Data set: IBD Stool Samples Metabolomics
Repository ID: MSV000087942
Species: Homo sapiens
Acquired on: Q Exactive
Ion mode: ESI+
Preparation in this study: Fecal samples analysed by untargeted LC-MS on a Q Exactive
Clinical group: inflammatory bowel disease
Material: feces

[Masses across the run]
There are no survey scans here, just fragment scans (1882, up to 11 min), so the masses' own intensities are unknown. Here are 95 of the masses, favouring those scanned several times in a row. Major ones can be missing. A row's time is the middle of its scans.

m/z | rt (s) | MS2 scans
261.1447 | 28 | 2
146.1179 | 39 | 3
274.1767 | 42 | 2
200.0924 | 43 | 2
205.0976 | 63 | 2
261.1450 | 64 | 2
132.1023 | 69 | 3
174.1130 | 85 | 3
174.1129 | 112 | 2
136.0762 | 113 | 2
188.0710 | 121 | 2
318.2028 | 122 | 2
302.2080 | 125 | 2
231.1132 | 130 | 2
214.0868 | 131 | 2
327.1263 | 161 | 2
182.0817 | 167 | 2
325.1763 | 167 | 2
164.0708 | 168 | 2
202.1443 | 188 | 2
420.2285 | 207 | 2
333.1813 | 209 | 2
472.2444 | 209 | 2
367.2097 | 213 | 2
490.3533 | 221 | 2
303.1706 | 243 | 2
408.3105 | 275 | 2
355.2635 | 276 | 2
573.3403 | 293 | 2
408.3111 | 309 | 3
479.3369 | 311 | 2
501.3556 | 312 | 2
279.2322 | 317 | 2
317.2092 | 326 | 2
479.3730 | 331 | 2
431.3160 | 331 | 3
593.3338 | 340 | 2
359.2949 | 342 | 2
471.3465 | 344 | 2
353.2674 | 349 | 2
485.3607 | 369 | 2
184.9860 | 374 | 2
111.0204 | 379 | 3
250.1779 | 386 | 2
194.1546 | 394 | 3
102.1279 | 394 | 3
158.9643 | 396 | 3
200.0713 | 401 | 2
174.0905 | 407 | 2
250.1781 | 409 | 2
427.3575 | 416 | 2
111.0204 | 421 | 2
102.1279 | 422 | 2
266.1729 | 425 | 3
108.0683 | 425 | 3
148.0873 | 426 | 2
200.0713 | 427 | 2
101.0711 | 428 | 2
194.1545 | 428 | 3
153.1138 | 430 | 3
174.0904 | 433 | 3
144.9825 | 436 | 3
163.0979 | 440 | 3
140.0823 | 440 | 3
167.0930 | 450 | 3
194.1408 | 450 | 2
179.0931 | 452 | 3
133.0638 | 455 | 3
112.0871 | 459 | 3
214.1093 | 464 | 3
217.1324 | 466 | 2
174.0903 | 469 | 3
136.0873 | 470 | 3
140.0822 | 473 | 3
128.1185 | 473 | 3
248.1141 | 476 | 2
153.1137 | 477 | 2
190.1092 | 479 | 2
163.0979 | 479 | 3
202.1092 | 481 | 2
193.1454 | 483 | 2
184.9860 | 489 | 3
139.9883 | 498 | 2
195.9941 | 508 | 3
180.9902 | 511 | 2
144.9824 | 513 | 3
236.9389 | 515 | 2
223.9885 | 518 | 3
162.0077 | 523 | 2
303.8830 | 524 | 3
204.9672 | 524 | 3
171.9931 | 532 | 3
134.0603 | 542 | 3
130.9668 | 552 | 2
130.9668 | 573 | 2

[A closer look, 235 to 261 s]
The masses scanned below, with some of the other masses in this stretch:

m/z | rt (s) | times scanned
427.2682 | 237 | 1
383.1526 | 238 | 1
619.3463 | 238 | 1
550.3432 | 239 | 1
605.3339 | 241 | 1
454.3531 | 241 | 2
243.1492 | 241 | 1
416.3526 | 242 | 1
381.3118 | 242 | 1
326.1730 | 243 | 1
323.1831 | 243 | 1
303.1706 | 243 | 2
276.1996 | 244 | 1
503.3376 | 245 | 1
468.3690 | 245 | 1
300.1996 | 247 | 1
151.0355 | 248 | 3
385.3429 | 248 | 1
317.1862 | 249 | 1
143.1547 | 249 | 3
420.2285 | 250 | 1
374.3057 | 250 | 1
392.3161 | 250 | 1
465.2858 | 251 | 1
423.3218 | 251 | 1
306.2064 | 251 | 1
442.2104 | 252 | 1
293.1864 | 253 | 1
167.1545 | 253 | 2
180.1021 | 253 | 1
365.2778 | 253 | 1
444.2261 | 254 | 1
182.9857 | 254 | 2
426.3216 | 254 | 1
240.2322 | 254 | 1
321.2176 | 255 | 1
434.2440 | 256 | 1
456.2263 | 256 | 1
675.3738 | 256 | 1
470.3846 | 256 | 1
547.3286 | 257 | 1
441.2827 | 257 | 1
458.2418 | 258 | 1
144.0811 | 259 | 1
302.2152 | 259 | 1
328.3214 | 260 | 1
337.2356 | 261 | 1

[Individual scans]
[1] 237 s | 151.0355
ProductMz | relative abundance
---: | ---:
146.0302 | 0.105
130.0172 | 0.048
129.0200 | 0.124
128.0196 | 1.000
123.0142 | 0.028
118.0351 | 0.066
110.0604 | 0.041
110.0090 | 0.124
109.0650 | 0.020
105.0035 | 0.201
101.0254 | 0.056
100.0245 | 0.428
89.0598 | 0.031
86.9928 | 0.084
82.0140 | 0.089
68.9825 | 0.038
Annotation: Likely magnesium adduct ion: MgC5H7N2O2+. Estimated probability 0.79.

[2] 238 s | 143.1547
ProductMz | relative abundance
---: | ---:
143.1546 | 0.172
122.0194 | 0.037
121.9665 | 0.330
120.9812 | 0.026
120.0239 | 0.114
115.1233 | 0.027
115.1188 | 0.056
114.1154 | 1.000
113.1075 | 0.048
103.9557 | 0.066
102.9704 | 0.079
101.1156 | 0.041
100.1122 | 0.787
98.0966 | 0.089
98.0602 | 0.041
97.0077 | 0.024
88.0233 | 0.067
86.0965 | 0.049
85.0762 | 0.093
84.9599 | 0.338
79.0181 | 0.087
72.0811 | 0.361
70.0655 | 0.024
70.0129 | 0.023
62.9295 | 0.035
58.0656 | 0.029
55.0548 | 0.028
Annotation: C8H19N2+; most likely C8H18N2 as [M+H]+. No structure assigned. Estimated probability 0.74.
Peaks:
  143.1546 = precursor
  113.1075 = C6H13N2+ (loss of C2H6)
  100.1122 = C6H14N+ (loss of C2H5N)
  98.0966 = C6H12N+ (loss of C2H7N)
  86.0965 = C5H12N+ (loss of C3H7N)
  85.0762 = C4H9N2+ (loss of C4H10)
  72.0811 = C4H10N+ (loss of C4H9N)

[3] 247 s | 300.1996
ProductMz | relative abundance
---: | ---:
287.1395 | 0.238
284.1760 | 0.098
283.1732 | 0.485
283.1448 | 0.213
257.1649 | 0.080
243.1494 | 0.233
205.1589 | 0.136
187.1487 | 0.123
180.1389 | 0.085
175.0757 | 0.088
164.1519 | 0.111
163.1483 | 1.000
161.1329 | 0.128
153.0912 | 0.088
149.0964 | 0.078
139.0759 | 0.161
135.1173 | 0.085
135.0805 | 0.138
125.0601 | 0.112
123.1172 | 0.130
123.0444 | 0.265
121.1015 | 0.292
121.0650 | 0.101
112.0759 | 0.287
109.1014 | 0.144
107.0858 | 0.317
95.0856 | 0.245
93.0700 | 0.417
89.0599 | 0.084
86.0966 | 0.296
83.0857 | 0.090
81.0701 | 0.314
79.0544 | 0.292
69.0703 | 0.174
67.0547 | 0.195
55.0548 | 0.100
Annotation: The ion is C16H30NO2S+. Estimated probability 0.93.
Peaks:
  283.1732 = C16H27O2S+ (loss of NH3)
  205.1589 = C14H21O+
  187.1487 = C14H19+
  180.1389 = C11H18NO+ (loss of C5H12OS)
  163.1483 = C12H19+ (loss of C4H11NO2S)
  161.1329 = C12H17+
  153.0912 = C9H13O2+ (loss of C7H17NS)
  149.0964 = C10H13O+
  139.0759 = C8H11O2+ (loss of C8H19NS)
  135.1173 = C10H15+ (loss of C6H15NO2S)
  135.0805 = C9H11O+
  125.0601 = C7H9O2+ (loss of C9H21NS)
  123.1172 = C9H15+ (loss of C7H15NO2S)
  123.0444 = C7H7O2+
  121.1015 = C9H13+ (loss of C7H17NO2S)
  121.0650 = C8H9O+
  112.0759 = C6H10NO+ (loss of C10H20OS)
  109.1014 = C8H13+ (loss of C8H17NO2S)
  107.0858 = C8H11+ (loss of C8H19NO2S)
  95.0856 = C7H11+
  93.0700 = C7H9+
  86.0966 = C5H12N+
  83.0857 = C6H11+
  81.0701 = C6H9+
  79.0544 = C6H7+
  69.0703 = C5H9+
  67.0547 = C5H7+
  55.0548 = C4H7+

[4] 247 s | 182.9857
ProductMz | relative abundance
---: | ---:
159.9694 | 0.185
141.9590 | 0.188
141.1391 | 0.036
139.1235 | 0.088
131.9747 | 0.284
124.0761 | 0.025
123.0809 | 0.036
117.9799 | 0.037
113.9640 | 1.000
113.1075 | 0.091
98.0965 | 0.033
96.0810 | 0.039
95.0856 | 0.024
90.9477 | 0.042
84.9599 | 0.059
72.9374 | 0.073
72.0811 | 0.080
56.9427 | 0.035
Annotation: Reads as inorganic or metal-containing ion. Estimated probability 0.80.

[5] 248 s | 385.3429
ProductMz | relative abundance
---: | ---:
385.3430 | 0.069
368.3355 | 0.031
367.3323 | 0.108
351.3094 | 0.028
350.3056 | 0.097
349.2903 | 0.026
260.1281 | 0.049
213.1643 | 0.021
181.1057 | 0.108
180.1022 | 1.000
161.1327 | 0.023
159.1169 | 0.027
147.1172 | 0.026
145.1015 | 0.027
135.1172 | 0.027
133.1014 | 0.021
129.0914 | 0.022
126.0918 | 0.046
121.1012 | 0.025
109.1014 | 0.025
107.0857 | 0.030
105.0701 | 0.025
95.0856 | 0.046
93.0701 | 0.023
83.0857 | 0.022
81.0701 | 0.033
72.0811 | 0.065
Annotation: C22H45N2O3+; most likely C22H44N2O3 as [M+H]+. No structure assigned. A better scan would help confirm this. Estimated probability 0.90.
Peaks:
  385.3430 = precursor
  367.3323 = C22H43N2O2+ (loss of H2O)
  350.3056 = C22H40NO2+ (loss of H2O + NH3)
  180.1022 = C10H14NO2+
  126.0918 = C7H12NO+
  95.0856 = C7H11+
  72.0811 = C4H10N+

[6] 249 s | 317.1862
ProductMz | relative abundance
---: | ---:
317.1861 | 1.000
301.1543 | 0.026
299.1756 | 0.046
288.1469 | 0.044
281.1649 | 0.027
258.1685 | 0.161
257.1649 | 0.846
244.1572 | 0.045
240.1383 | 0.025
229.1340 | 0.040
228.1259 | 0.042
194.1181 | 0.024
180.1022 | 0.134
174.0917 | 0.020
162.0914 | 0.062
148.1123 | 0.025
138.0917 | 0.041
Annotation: C18H25N2O3+; most likely C18H24N2O3 as [M+H]+. No structure assigned. Estimated probability 0.98. Likely class: Tetrapyrroles and derivatives.
Peaks:
  317.1861 = precursor
  299.1756 = C18H23N2O2+ (loss of H2O)
  257.1649 = C16H21N2O+ (loss of C2H4O2)
  229.1340 = C14H17N2O+ (loss of C4H8O2)
  180.1022 = C10H14NO2+ (loss of C8H11NO)
  162.0914 = C10H12NO+ (loss of C8H13NO2)
  138.0917 = C8H12NO+ (loss of C10H13NO2)

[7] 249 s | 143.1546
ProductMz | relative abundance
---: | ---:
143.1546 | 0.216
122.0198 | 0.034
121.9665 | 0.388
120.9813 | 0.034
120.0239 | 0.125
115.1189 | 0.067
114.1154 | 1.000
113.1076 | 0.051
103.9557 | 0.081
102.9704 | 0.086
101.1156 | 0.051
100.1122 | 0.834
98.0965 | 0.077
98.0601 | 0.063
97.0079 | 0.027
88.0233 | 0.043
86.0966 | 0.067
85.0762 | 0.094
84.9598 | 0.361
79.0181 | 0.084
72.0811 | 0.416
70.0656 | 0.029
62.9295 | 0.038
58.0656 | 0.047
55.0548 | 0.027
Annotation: C8H19N2+; most likely C8H18N2 as [M+H]+. No structure assigned. Estimated probability 0.74.
Peaks:
  143.1546 = precursor
  113.1076 = C6H13N2+ (loss of C2H6)
  100.1122 = C6H14N+ (loss of C2H5N)
  98.0965 = C6H12N+ (loss of C2H7N)
  86.0966 = C5H12N+ (loss of C3H7N)
  85.0762 = C4H9N2+ (loss of C4H10)
  72.0811 = C4H10N+ (loss of C4H9N)
  58.0656 = C3H8N+ (loss of C5H11N)

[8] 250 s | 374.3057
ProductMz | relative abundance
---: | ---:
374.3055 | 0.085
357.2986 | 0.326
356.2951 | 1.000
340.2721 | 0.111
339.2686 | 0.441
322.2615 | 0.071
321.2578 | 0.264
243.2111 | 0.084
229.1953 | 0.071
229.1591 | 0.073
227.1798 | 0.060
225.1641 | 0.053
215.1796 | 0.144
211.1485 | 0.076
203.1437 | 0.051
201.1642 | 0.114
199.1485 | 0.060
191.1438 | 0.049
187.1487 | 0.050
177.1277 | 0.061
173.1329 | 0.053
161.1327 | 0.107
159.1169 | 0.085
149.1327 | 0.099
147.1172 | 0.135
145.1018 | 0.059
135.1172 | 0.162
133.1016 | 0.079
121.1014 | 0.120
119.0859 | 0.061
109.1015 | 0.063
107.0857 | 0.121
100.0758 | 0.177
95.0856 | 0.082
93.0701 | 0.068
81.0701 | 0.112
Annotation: Best ion formula, uncertain: C24H40NO2+. Estimated probability 0.70.
Possible structures (probability):
  CC(CCC(N)=O)C1CCC2C3CC=C4CC(O)CCC4(C)C3CCC12C as [M+H]+ 18%
  CC(CCC(N)=O)C1CCC2C3C(O)CC4CC(O)CCC4(C)C3CCC12C as [M+H-H2O]+ 5%
  CC(CCC(N)=O)C1CCC2C3CC(O)C4CC(O)CCC4(C)C3CCC12C as [M+H-H2O]+ (in silico) 4%
  none of these 73%
Peaks:
  374.3055 = precursor
  356.2951 = C24H38NO+ (loss of H2O)
  339.2686 = C24H35O+ (loss of H2O + NH3)
  321.2578 = C24H33+ (loss of 2 H2O + NH3)
  243.2111 = C18H27+ (loss of C6H13NO2)
  229.1953 = C17H25+ (loss of C7H15NO2)
  229.1591 = C16H21O+ (loss of C8H19NO)
  227.1798 = C17H23+ (loss of C7H17NO2)
  215.1796 = C16H23+ (loss of C8H17NO2)
  203.1437 = C14H19O+ (loss of C10H21NO)
  201.1642 = C15H21+ (loss of C9H19NO2)
  199.1485 = C15H19+ (loss of C9H21NO2)
  191.1438 = C13H19O+ (loss of C11H21NO)
  187.1487 = C14H19+ (loss of C10H21NO2)
  177.1277 = C12H17O+ (loss of C12H23NO)
  173.1329 = C13H17+
  161.1327 = C12H17+
  159.1169 = C12H15+
  149.1327 = C11H17+
  147.1172 = C11H15+
  145.1018 = C11H13+
  135.1172 = C10H15+
  133.1016 = C10H13+
  121.1014 = C9H13+
  119.0859 = C9H11+
  109.1015 = C8H13+
  107.0857 = C8H11+
  100.0758 = C5H10NO+
  95.0856 = C7H11+
  93.0701 = C7H9+
  81.0701 = C6H9+

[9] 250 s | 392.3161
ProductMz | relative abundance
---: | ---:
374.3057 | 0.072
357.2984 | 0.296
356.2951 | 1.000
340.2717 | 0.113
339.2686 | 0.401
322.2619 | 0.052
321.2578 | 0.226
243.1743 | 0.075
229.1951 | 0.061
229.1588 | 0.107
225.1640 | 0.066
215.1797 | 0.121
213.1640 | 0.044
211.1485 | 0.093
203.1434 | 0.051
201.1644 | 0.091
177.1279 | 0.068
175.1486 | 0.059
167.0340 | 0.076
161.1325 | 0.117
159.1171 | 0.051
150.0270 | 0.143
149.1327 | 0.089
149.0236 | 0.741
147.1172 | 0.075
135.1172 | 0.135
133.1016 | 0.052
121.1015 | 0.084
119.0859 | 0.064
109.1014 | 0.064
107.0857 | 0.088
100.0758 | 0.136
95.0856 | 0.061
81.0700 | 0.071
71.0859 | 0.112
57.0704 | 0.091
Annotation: Tentatively CC(CCC(N)=O)C1CCC2C3CCC4CC(O)CCC4(C)C3CC(O)C12C or a related isomer (C24H41NO3, [M+H]+). Estimated probability 0.52. Likely class: Steroids and steroid derivatives.
Possible structures for C24H41NO3 [M+H]+ (probability):
  CC(CCC(N)=O)C1CCC2C3CCC4CC(O)CCC4(C)C3CC(O)C12C 38%
  CC(CCC(N)=O)C1CCC2C3C(O)CC4CC(O)CCC4(C)C3CCC12C 11%
  none of these 51%
Peaks:
  374.3057 = C24H40NO2+ (loss of H2O)
  356.2951 = C24H38NO+ (loss of 2 H2O)
  339.2686 = C24H35O+ (loss of 2 H2O + NH3)
  321.2578 = C24H33+
  229.1951 = C17H25+ (loss of C7H17NO3)
  215.1797 = C16H23+ (loss of C8H19NO3)
  213.1640 = C16H21+
  211.1485 = C16H19+
  203.1434 = C14H19O+ (loss of C10H23NO2)
  201.1644 = C15H21+ (loss of C9H21NO3)
  177.1279 = C12H17O+
  175.1486 = C13H19+
  161.1325 = C12H17+
  159.1171 = C12H15+
  149.1327 = C11H17+
  149.0236 = C8H5O3+
  147.1172 = C11H15+
  135.1172 = C10H15+
  133.1016 = C10H13+
  121.1015 = C9H13+
  119.0859 = C9H11+
  109.1014 = C8H13+
  107.0857 = C8H11+
  100.0758 = C5H10NO+
  95.0856 = C7H11+
  81.0700 = C6H9+
  71.0859 = C5H11+
  57.0704 = C4H9+

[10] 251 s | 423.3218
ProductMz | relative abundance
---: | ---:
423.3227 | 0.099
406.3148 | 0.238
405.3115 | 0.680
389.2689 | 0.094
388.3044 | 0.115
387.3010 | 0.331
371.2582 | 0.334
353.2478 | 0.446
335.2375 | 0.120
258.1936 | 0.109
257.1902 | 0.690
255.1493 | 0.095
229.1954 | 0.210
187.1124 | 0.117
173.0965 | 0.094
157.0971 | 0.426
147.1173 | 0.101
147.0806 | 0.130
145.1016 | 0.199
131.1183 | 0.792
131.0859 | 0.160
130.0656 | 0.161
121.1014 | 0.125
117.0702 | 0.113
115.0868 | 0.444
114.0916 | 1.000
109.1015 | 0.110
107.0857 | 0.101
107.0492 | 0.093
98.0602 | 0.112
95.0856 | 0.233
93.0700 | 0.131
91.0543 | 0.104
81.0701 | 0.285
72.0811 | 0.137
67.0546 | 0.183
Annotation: C24H43N2O4+; most likely C24H42N2O4 as [M+H]+. No structure assigned. Estimated probability 0.86.
Peaks:
  423.3227 = precursor
  405.3115 = C24H41N2O3+ (loss of H2O)
  387.3010 = C24H39N2O2+ (loss of 2 H2O)
  229.1954 = C17H25+ (loss of C7H18N2O4)
  187.1124 = C13H15O+
  173.0965 = C12H13O+
  157.0971 = C7H13N2O2+
  147.1173 = C11H15+
  147.0806 = C10H11O+
  145.1016 = C11H13+
  131.1183 = C6H15N2O+
  131.0859 = C10H11+
  130.0656 = C9H8N+
  121.1014 = C9H13+
  117.0702 = C9H9+
  115.0868 = C5H11N2O+
  114.0916 = C6H12NO+
  109.1015 = C8H13+
  107.0857 = C8H11+
  107.0492 = C7H7O+
  98.0602 = C5H8NO+
  95.0856 = C7H11+
  93.0700 = C7H9+
  91.0543 = C7H7+
  81.0701 = C6H9+
  72.0811 = C4H10N+
  67.0546 = C5H7+

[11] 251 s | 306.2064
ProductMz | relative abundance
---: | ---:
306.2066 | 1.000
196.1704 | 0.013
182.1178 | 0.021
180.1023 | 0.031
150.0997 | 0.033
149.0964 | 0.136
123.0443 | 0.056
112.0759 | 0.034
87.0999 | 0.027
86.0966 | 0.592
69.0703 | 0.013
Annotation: Best ion formula, uncertain: C18H28NO3+. Estimated probability 0.58.
Possible structures for C18H27NO3 [M+H]+ (probability):
  O=C(CCCCCCc1ccc(O)c(O)c1)N1CCCCC1 (in silico) 15%
  none of these 85%
Peaks:
  306.2066 = precursor
  180.1023 = C10H14NO2+ (loss of C8H14O)
  149.0964 = C10H13O+ (loss of C8H15NO2)
  123.0443 = C7H7O2+ (loss of C11H21NO)
  112.0759 = C6H10NO+ (loss of C12H18O2)
  86.0966 = C5H12N+

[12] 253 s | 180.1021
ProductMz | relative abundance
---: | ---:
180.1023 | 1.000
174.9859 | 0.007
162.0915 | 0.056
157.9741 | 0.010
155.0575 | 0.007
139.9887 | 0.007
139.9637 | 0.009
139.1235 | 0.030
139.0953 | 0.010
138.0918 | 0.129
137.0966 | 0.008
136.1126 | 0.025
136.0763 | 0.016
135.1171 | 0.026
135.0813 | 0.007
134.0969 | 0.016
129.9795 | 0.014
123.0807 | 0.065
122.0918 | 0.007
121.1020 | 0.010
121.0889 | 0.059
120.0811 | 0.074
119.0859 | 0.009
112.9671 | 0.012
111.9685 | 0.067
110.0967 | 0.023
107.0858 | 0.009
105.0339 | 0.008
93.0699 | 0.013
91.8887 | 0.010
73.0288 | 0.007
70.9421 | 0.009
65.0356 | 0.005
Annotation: The ion is C10H14NO2+. A better scan would help confirm this. Estimated probability 0.98.
Peaks:
  180.1023 = precursor
  162.0915 = C10H12NO+ (loss of H2O)
  138.0918 = C8H12NO+ (loss of C2H2O)
  137.0966 = C9H13O+ (loss of HNCO)
  136.1126 = C9H14N+ (loss of CO2)
  136.0763 = C8H10NO+ (loss of C2H4O)
  135.0813 = C9H11O+ (loss of CH3NO)
  134.0969 = C9H12N+ (loss of CH2O2)
  123.0807 = C8H11O+ (loss of C2H3NO)
  121.1020 = C9H13+ (loss of CHNO2)
  121.0889 = C8H11N+•
  120.0811 = C8H10N+ (loss of C2H4O2)
  119.0859 = C9H11+ (loss of CH3NO2)
  110.0967 = C7H12N+ (loss of C3H2O2)
  107.0858 = C8H11+ (loss of C2H3NO2)
  105.0339 = C7H5O+ (loss of C3H9NO)
  93.0699 = C7H9+ (loss of C3H5NO2)
  73.0288 = C3H5O2+ (loss of C7H9N)

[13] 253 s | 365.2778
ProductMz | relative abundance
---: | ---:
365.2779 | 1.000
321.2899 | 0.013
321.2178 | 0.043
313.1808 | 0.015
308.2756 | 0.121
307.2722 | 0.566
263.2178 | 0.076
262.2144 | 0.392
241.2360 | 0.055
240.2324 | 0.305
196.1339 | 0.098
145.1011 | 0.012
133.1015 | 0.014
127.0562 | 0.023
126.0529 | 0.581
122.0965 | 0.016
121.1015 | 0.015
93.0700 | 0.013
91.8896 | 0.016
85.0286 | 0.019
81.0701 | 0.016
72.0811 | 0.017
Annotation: Lauramidopropyl betaine, CCCCCCCCCCCC(=O)NCCC[N+](C)(C)CC(=O)[O-] or a close isomer (C19H38N2O3, [M+Na]+). Estimated probability 0.91. Likely class: Carboxylic acids and derivatives.
Peaks:
  365.2779 = precursor
  307.2722 = C17H36N2NaO+ (loss of C2H2O2)
  262.2144 = C15H29NNaO+ (loss of C4H9NO2)
  240.2324 = C15H30NO+ (loss of C4H8NNaO2)
  196.1339 = C11H18NO2+
  126.0529 = C4H9NNaO2+

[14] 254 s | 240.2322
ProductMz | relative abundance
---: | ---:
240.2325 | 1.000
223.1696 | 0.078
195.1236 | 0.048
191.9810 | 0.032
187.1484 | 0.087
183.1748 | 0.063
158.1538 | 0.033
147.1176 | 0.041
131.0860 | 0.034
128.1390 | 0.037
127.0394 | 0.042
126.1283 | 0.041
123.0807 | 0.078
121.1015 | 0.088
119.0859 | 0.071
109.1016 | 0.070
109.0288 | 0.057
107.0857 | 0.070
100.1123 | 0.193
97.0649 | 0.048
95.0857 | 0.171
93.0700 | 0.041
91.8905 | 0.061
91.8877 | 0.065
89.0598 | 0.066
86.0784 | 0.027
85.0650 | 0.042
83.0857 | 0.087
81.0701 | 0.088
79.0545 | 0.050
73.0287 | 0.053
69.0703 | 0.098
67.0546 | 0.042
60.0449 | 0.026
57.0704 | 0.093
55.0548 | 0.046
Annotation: Best ion formula, uncertain: C15H30NO+. Estimated probability 0.77.
Peaks:
  240.2325 = precursor
  183.1748 = C12H23O+ (loss of C3H7N)
  158.1538 = C9H20NO+ (loss of C6H10)
  126.1283 = C8H16N+ (loss of C7H14O)
  123.0807 = C8H11O+
  121.1015 = C9H13+
  119.0859 = C9H11+
  109.1016 = C8H13+ (loss of C7H17NO)
  107.0857 = C8H11+
  100.1123 = C6H14N+ (loss of C9H16O)
  97.0649 = C6H9O+ (loss of C9H21N)
  95.0857 = C7H11+ (loss of C8H19NO)
  93.0700 = C7H9+
  85.0650 = C5H9O+ (loss of C10H21N)
  83.0857 = C6H11+ (loss of C9H19NO)
  81.0701 = C6H9+ (loss of C9H21NO)
  79.0545 = C6H7+
  69.0703 = C5H9+ (loss of C10H21NO)
  67.0546 = C5H7+ (loss of C10H23NO)
  60.0449 = C2H6NO+ (loss of C13H24)
  57.0704 = C4H9+ (loss of C11H21NO)
  55.0548 = C4H7+ (loss of C11H23NO)

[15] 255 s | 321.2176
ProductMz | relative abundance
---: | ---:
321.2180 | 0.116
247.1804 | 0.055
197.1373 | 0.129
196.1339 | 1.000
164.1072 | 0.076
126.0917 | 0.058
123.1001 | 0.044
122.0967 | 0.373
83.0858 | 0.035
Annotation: C18H29N2O3+; most likely C18H28N2O3 as [M+H]+. No structure assigned. Estimated probability 0.86.
Peaks:
  321.2180 = precursor
  247.1804 = C15H23N2O+ (loss of C3H6O2)
  196.1339 = C11H18NO2+ (loss of C7H11NO)
  164.1072 = C10H14NO+ (loss of C8H15NO2)
  126.0917 = C7H12NO+ (loss of C11H17NO2)
  122.0967 = C8H12N+ (loss of C10H17NO3)

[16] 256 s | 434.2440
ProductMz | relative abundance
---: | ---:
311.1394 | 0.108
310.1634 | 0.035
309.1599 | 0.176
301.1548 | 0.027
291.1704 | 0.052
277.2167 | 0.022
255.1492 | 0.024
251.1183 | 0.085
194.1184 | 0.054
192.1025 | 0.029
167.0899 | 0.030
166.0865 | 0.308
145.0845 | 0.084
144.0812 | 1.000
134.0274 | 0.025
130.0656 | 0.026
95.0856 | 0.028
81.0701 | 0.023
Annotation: Formula candidates: C26H32N3O3+ 0.82. If right, neutral C26H31N3O3, [M+H]+. Under C26H32N3O3+: fragment formulas: 311.1394 C18H19N2O3+, 309.1599 C19H21N2O2+, 291.1704 C16H23N2O3+, 251.1183 C16H15N2O+, 194.1184 C11H16NO2+, 166.0865 C9H12NO2+, 144.0812 C10H10N+.

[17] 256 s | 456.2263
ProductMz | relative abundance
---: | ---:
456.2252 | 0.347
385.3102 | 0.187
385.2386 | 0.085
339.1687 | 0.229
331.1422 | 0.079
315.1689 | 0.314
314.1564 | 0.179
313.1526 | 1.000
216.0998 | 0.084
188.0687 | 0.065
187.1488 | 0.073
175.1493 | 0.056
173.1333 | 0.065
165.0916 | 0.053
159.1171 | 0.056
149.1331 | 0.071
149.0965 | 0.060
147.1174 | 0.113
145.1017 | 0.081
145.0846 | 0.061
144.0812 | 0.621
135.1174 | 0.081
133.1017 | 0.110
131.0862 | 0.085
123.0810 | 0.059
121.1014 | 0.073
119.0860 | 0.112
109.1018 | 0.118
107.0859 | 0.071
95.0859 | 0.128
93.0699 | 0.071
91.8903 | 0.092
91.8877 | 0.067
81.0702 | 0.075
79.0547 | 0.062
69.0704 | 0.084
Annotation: Low-mass fragments fit 173.1333 C13H17+, 165.0916 C10H13O2+, 159.1171 C12H15+, 149.1331 C11H17+, 149.0965 C10H13O+, 147.1174 C11H15+, 145.1017 C11H13+, 144.0812 C10H10N+, 135.1174 C10H15+, 133.1017 C10H13+, 131.0862 C10H11+, 123.0810 C8H11O+, 121.1014 C9H13+, 119.0860 C9H11+, 109.1018 C8H13+, 107.0859 C8H11+, 95.0859 C7H11+, 93.0699 C7H9+, 81.0702 C6H9+, 79.0547 C6H7+, 69.0704 C5H9+.

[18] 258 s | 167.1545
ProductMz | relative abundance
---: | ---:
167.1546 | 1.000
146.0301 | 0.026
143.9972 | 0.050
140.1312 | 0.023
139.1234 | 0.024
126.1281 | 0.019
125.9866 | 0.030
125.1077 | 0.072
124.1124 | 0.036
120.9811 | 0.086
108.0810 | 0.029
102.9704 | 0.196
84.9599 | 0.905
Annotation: Best ion formula, uncertain: C10H19N2+. The call may need more than this one scan. Some main peaks are unassigned, so the spectrum may be mixed.

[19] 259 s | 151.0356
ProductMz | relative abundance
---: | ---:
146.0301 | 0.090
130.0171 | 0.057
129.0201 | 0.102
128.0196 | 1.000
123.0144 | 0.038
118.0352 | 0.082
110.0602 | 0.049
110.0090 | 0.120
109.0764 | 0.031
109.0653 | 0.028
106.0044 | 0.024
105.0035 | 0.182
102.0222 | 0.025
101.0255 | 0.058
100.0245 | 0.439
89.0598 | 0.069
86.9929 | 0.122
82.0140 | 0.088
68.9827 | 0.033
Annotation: Likely magnesium adduct ion: MgC5H7N2O2+. Estimated probability 0.79.

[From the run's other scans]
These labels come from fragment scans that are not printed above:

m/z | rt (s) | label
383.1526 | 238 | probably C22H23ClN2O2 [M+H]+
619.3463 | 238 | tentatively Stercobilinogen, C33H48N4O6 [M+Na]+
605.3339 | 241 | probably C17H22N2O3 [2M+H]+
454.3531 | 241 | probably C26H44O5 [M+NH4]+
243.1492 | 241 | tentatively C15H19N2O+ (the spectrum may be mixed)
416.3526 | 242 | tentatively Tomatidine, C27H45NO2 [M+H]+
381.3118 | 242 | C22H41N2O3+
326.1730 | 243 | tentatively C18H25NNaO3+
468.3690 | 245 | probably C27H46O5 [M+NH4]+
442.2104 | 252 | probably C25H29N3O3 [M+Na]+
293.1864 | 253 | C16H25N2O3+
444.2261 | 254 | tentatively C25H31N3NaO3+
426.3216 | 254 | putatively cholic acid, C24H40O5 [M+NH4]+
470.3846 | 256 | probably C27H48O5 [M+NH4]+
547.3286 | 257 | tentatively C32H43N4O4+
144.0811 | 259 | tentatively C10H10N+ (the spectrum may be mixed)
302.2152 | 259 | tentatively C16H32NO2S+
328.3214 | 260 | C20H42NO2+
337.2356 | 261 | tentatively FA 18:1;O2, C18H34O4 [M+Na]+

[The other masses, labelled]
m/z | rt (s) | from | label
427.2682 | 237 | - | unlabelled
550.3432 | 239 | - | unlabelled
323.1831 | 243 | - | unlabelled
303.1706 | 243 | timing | probably [M+H]+ of the molecule that gives 605.3339 (C17H22N2O3)
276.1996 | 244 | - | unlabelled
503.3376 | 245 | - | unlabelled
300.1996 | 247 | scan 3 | C16H30NO2S+
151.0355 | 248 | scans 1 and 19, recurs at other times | probably a magnesium adduct ion (perhaps background, or a peak's tail)
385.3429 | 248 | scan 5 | probably C22H44N2O3 [M+H]+
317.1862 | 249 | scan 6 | probably C18H24N2O3 [M+H]+
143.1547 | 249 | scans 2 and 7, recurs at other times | probably C8H18N2 [M+H]+ (perhaps background, or a peak's tail)
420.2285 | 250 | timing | probably [M+H]+ of the molecule that gives 442.2104 (C25H29N3O3)
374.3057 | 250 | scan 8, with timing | probably [M+H-H2O]+ of the molecule that gives 392.3161 (C24H41NO3)
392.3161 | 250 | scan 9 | tentatively CC(CCC(N)=O)C1CCC2C3CCC4CC(O)CCC4(C)C3CC(O)C12C or an isomer, C24H41NO3 [M+H]+
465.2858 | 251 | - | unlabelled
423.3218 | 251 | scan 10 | probably C24H42N2O4 [M+H]+
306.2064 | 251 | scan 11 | tentatively C18H28NO3+
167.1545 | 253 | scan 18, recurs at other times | tentatively C10H19N2+ (the spectrum may be mixed) (perhaps background, or a peak's tail)
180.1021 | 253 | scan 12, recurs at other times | probably C10H14NO2+ (perhaps background, or a peak's tail)
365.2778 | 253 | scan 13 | Lauramidopropyl betaine or an isomer, C19H38N2O3 [M+Na]+, usually a lab contaminant
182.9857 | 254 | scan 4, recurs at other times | probably an inorganic or metal-containing ion (perhaps background, or a peak's tail)
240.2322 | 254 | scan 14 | tentatively C15H30NO+
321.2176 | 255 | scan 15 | probably C18H28N2O3 [M+H]+
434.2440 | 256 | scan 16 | unlabelled
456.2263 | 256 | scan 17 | unlabelled
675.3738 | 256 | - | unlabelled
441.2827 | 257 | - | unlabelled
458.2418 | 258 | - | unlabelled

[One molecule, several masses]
- At 241 s, 2 masses probably come from one molecule, C17H22N2O3: 605.3339 [2M+H]+ and 303.1706 [M+H]+.
- At 250 s, 2 masses probably come from one molecule, tentatively CC(CCC(N)=O)C1CCC2C3CCC4CC(O)CCC4(C)C3CC(O)C12C or an isomer (C24H41NO3): 392.3161 [M+H]+ and 374.3057 [M+H-H2O]+.
- At 252 s, 2 masses probably come from one molecule, C25H29N3O3: 442.2104 [M+Na]+ and 420.2285 [M+H]+.